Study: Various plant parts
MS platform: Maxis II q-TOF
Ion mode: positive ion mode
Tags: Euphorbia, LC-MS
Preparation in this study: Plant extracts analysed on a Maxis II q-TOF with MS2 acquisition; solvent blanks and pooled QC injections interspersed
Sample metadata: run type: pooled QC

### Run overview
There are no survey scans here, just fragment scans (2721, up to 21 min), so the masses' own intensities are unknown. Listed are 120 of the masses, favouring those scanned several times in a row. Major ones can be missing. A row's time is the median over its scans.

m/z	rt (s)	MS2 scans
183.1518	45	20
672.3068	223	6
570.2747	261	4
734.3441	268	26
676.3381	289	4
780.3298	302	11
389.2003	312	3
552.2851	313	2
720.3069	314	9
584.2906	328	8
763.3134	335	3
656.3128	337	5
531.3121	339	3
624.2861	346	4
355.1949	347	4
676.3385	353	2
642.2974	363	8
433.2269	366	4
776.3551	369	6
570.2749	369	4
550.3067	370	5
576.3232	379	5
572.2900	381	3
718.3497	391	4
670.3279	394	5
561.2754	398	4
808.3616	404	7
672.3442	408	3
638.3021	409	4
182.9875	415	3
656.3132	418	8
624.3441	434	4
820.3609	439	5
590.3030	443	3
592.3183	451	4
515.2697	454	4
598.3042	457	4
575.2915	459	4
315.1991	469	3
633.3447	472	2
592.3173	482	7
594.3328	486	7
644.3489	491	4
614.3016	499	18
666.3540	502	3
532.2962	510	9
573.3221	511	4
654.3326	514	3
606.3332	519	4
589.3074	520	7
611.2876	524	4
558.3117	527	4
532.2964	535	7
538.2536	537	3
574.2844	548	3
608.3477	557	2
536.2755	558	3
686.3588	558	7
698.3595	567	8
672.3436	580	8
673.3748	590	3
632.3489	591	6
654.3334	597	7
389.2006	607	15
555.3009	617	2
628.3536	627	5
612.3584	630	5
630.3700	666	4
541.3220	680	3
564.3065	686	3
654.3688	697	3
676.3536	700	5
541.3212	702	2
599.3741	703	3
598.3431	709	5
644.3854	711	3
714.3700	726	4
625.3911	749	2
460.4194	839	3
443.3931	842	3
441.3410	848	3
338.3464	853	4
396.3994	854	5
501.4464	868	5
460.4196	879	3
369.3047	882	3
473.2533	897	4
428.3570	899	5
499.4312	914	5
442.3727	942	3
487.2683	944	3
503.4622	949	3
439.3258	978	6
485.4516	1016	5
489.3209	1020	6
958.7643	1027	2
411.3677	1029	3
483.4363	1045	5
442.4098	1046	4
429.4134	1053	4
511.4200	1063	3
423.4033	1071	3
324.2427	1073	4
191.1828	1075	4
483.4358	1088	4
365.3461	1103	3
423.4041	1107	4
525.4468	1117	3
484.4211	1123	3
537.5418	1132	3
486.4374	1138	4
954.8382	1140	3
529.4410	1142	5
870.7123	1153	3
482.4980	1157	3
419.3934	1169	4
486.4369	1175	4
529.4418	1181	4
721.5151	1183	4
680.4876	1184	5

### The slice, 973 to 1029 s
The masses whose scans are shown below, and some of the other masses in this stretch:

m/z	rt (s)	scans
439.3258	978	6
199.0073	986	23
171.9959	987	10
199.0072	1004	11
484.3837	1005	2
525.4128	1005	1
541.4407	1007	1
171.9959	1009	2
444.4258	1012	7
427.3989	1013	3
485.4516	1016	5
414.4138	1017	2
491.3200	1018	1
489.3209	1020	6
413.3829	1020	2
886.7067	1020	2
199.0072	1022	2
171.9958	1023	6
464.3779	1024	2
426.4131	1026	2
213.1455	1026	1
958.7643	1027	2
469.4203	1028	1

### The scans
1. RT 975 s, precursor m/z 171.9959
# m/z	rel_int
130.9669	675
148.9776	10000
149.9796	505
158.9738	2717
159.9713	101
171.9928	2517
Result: Reads as inorganic or metal-containing ion. (p = 0.80)

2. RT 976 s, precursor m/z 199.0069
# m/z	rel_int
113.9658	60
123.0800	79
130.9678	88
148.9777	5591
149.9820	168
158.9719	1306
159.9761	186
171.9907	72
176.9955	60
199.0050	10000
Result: Reads as inorganic or metal-containing ion. (p = 0.80)

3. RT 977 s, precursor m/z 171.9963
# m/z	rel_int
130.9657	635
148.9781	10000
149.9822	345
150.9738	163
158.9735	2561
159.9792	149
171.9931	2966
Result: Reads as inorganic or metal-containing ion. (p = 0.80)

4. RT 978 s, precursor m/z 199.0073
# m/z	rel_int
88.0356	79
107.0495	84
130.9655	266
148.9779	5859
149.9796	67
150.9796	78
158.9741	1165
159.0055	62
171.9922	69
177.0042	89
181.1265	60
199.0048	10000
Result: Reads as inorganic or metal-containing ion. (p = 0.80)

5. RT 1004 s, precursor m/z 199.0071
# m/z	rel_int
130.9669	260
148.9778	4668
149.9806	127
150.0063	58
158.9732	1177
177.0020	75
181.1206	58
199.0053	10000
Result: Reads as inorganic or metal-containing ion. (p = 0.80)

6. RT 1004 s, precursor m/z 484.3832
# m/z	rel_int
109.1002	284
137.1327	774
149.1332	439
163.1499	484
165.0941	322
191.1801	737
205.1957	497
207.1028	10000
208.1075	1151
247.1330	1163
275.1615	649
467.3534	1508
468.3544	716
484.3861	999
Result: Precursor loses NH3 to 467.3534. Peaks explained: 467.3534 C31H47O3+, 275.1615 C17H23O3+, 247.1330 C15H19O3+, 207.1028 C12H15O3+, 191.1801 C14H23+, 137.1327 C10H17+. [M+NH4]+ of C31H46O3; a weak lead is CC(=O)Oc1c(C)c(C)c2c(c1C)CCC(C)(CCC=C(C)CCC=C(C)CCC=C(C)C)O2 or something close to it. (p = 0.52). Class: Prenol lipids.
Chance of each structure for C31H46O3 [M+NH4]+:
48% CC(=O)Oc1c(C)c(C)c2c(c1C)CCC(C)(CCC=C(C)CCC=C(C)CCC=C(C)C)O2
5% CC(=O)Oc1c(C)c(C)c(O)c(CC=C(C)CCC=C(C)CCC=C(C)CCC=C(C)C)c1C
3% CC(C)=CCCC(C)=CCCC(C)=CCCC1(C)CCc2cc(OC(=O)C(C)C)cc(C)c2O1
44% other

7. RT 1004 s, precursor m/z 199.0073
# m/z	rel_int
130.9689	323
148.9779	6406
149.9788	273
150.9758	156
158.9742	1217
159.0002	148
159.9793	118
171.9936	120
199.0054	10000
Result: Reads as inorganic or metal-containing ion. (p = 0.80)

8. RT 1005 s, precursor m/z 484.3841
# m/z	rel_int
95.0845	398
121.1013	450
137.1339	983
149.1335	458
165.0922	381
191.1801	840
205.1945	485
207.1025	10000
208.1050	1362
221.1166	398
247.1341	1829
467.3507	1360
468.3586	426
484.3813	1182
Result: Assigned ions: 467.3507 C31H47O3+, 247.1341 C15H19O3+, 207.1025 C12H15O3+, 205.1945 C15H25+, 191.1801 C14H23+, 137.1339 C10H17+. [M+NH4]+ of C31H46O3; a weak lead is CC(=O)Oc1c(C)c(C)c2c(c1C)CCC(C)(CCC=C(C)CCC=C(C)CCC=C(C)C)O2 or something close to it. (p = 0.52). Class: Prenol lipids.
Chance of each structure for C31H46O3 [M+NH4]+:
48% CC(=O)Oc1c(C)c(C)c2c(c1C)CCC(C)(CCC=C(C)CCC=C(C)CCC=C(C)C)O2
5% CC(=O)Oc1c(C)c(C)c(O)c(CC=C(C)CCC=C(C)CCC=C(C)CCC=C(C)C)c1C
3% CC(C)=CCCC(C)=CCCC(C)=CCCC1(C)CCc2cc(OC(=O)C(C)C)cc(C)c2O1
44% other

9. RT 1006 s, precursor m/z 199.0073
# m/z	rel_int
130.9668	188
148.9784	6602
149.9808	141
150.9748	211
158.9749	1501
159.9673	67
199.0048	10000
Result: Reads as inorganic or metal-containing ion. (p = 0.80)

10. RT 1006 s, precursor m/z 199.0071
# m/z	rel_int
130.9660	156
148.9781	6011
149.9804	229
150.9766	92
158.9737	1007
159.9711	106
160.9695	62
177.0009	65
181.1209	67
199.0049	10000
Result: Reads as inorganic or metal-containing ion. (p = 0.80)

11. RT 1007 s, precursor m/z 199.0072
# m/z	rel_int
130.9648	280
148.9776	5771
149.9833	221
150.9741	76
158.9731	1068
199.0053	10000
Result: Reads as inorganic or metal-containing ion. (p = 0.80)

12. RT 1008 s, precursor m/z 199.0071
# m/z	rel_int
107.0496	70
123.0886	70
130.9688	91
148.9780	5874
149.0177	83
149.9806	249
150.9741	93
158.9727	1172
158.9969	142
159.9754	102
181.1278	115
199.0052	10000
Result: Reads as inorganic or metal-containing ion. (p = 0.80)

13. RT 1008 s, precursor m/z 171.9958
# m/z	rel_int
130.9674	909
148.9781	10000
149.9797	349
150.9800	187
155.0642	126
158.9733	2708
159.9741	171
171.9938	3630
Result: Reads as inorganic or metal-containing ion. (p = 0.80)

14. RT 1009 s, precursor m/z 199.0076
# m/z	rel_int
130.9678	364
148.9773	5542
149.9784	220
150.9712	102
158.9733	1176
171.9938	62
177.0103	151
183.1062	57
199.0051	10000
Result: Reads as inorganic or metal-containing ion. (p = 0.80)

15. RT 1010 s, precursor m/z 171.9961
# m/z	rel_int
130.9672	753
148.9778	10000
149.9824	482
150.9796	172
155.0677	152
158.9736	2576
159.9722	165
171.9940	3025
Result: Reads as inorganic or metal-containing ion. (p = 0.80)

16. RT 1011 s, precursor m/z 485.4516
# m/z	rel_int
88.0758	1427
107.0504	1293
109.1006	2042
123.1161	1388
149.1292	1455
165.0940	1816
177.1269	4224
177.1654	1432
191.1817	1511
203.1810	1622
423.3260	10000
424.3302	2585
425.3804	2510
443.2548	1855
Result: Ion formula probably C32H57N2O+. This ion alone may not settle the call. Much of the strong signal is not assigned to this ion.

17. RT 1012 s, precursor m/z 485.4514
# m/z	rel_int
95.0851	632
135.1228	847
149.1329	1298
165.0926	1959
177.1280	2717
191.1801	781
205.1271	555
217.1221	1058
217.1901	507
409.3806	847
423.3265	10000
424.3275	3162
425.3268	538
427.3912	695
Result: Ion formula probably C32H57N2O+. This ion alone may not settle the call. Much of the strong signal is not assigned to this ion.

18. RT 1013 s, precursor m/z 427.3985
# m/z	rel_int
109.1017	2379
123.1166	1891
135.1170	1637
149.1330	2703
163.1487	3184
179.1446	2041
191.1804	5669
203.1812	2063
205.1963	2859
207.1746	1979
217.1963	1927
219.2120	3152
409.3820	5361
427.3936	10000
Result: C30H51O+; most likely C30H50O as [M+H]+. No structure assigned. This scan alone may not settle the call. (p = 0.82)

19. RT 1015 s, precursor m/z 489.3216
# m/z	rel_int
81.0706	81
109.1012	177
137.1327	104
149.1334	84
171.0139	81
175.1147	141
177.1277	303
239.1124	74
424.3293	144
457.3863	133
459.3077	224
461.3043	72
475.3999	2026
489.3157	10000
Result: Precursor loses CH2O to 459.3077. Fragments with one fitting formula: 137.1327 C10H17+.

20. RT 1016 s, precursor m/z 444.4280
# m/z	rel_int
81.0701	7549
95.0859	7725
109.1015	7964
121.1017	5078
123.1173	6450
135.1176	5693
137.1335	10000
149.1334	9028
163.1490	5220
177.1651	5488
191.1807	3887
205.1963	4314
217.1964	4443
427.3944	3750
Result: Fragments with one fitting formula: 149.1334 C11H17+, 137.1335 C10H17+, 123.1173 C9H15+, 109.1015 C8H13+, 95.0859 C7H11+.

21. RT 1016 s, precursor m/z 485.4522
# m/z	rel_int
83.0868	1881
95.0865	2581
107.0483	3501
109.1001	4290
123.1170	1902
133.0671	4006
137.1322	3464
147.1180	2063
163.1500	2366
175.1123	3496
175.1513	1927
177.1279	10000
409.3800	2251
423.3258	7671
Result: Fragments with one fitting formula: 95.0865 C7H11+, 83.0868 C6H11+.

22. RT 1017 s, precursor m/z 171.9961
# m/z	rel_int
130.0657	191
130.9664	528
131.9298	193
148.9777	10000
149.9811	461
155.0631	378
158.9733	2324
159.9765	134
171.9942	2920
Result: Reads as inorganic or metal-containing ion. (p = 0.80)

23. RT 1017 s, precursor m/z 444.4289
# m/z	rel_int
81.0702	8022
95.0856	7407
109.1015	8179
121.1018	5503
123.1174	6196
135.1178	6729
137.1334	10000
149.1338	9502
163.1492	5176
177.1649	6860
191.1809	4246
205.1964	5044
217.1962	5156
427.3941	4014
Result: Fragments with one fitting formula: 149.1338 C11H17+, 137.1334 C10H17+, 135.1178 C10H15+, 109.1015 C8H13+, 81.0702 C6H9+.

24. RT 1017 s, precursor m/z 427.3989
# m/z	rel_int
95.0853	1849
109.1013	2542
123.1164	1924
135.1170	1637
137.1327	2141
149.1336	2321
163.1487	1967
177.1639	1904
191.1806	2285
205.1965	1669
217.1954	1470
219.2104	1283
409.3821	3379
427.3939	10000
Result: Fragment formulas: 409.3821 C30H49+, 109.1013 C8H13+. C30H51O+; most likely C30H50O as [M+H]+. No structure assigned. (p = 0.74) Class: Prenol lipids.

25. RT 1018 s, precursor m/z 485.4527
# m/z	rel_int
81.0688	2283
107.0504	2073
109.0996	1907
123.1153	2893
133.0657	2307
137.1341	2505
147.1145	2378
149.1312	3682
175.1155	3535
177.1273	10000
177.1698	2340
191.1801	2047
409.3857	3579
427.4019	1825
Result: Fragments with one fitting formula: 137.1341 C10H17+.

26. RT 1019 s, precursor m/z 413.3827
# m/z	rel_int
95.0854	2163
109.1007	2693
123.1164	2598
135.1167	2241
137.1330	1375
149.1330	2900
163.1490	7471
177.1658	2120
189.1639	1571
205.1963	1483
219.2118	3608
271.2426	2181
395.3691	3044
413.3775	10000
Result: Precursor loses H2O to 395.3691. Assigned product ions: 395.3691 C29H47+, 219.2118 C16H27+, 163.1490 C12H19+. C29H49O+; most likely C29H48O as [M+H]+. No structure assigned. (p = 0.74)

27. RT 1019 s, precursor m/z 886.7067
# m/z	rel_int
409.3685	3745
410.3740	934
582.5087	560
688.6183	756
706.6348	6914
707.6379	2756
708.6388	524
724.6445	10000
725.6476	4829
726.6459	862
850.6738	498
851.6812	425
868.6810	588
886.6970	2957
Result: Ion formula probably C50H96NO11+. This scan alone may not settle the call. (p = 0.51)

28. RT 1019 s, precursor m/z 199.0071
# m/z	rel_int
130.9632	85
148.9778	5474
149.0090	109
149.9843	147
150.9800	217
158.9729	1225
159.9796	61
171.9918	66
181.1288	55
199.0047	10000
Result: Reads as inorganic or metal-containing ion. (p = 0.80)

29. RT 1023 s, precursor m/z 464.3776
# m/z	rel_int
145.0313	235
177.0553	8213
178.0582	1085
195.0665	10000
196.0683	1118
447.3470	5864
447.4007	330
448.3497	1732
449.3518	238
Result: Precursor loses NH3 to 447.3470. Fragment formulas: 447.3470 C28H47O4+, 195.0665 C10H11O4+, 177.0553 C10H9O3+. [M+NH4]+ of C28H46O4; a weak lead is octadecyl (E)-3-(4-hydroxy-3-methoxyphenyl)prop-2-enoate, CCCCCCCCCCCCCCCCCCOC(=O)C=Cc1ccc(O)c(OC)c1 or something close to it. (p = 0.51). Class: Cinnamic acids and derivatives.
Chance of each structure for C28H46O4 [M+NH4]+:
23% octadecyl (E)-3-(4-hydroxy-3-methoxyphenyl)prop-2-enoate, CCCCCCCCCCCCCCCCCCOC(=O)C=Cc1ccc(O)c(OC)c1
8% COc1cc(C=CC(=O)OCCCCCCCCCCCCCCCC(C)C)ccc1O
69% other

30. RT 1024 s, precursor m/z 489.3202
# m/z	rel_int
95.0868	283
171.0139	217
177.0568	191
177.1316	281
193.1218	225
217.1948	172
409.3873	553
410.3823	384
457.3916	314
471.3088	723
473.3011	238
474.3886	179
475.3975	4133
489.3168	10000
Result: Precursor loses H2O to 471.3088. Fragments with one fitting formula: 95.0868 C7H11+.

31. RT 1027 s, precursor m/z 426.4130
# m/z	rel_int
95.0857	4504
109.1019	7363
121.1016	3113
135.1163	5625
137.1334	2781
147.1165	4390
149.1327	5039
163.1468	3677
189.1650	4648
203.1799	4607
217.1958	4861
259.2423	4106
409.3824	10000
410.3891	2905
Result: Precursor loses NH3 to 409.3824. The ion is C30H52N+. This scan alone may not settle the call. (p = 0.93)

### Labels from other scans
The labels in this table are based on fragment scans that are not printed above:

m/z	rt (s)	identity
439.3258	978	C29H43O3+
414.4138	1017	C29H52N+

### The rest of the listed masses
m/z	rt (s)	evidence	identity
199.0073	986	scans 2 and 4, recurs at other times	probably an inorganic or metal-containing ion (perhaps background, or a peak's tail)
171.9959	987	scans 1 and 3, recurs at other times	probably an inorganic or metal-containing ion (perhaps background, or a peak's tail)
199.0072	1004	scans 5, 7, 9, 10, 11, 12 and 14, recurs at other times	probably an inorganic or metal-containing ion (perhaps background, or a peak's tail)
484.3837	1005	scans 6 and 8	tentatively CC(=O)Oc1c(C)c(C)c2c(c1C)CCC(C)(CCC=C(C)CCC=C(C)CCC=C(C)C)O2 or an isomer, C31H46O3 [M+NH4]+
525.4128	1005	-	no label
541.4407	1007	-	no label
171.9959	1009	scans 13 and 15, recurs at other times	probably an inorganic or metal-containing ion (perhaps background, or a peak's tail)
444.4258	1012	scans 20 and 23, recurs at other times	no label (perhaps background, or a peak's tail)
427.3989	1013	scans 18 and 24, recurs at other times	probably C30H50O [M+H]+ (perhaps background, or a peak's tail)
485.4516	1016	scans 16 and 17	tentatively C32H57N2O+ (the spectrum may be mixed)
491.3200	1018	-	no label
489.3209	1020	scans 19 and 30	no label
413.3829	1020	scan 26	probably C29H48O [M+H]+
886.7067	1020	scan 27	tentatively C50H96NO11+
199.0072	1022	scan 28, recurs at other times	probably an inorganic or metal-containing ion (perhaps background, or a peak's tail)
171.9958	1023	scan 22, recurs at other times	probably an inorganic or metal-containing ion (perhaps background, or a peak's tail)
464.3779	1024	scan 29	tentatively octadecyl (E)-3-(4-hydroxy-3-methoxyphenyl)prop-2-enoate or an isomer, C28H46O4 [M+NH4]+
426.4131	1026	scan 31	probably C30H52N+
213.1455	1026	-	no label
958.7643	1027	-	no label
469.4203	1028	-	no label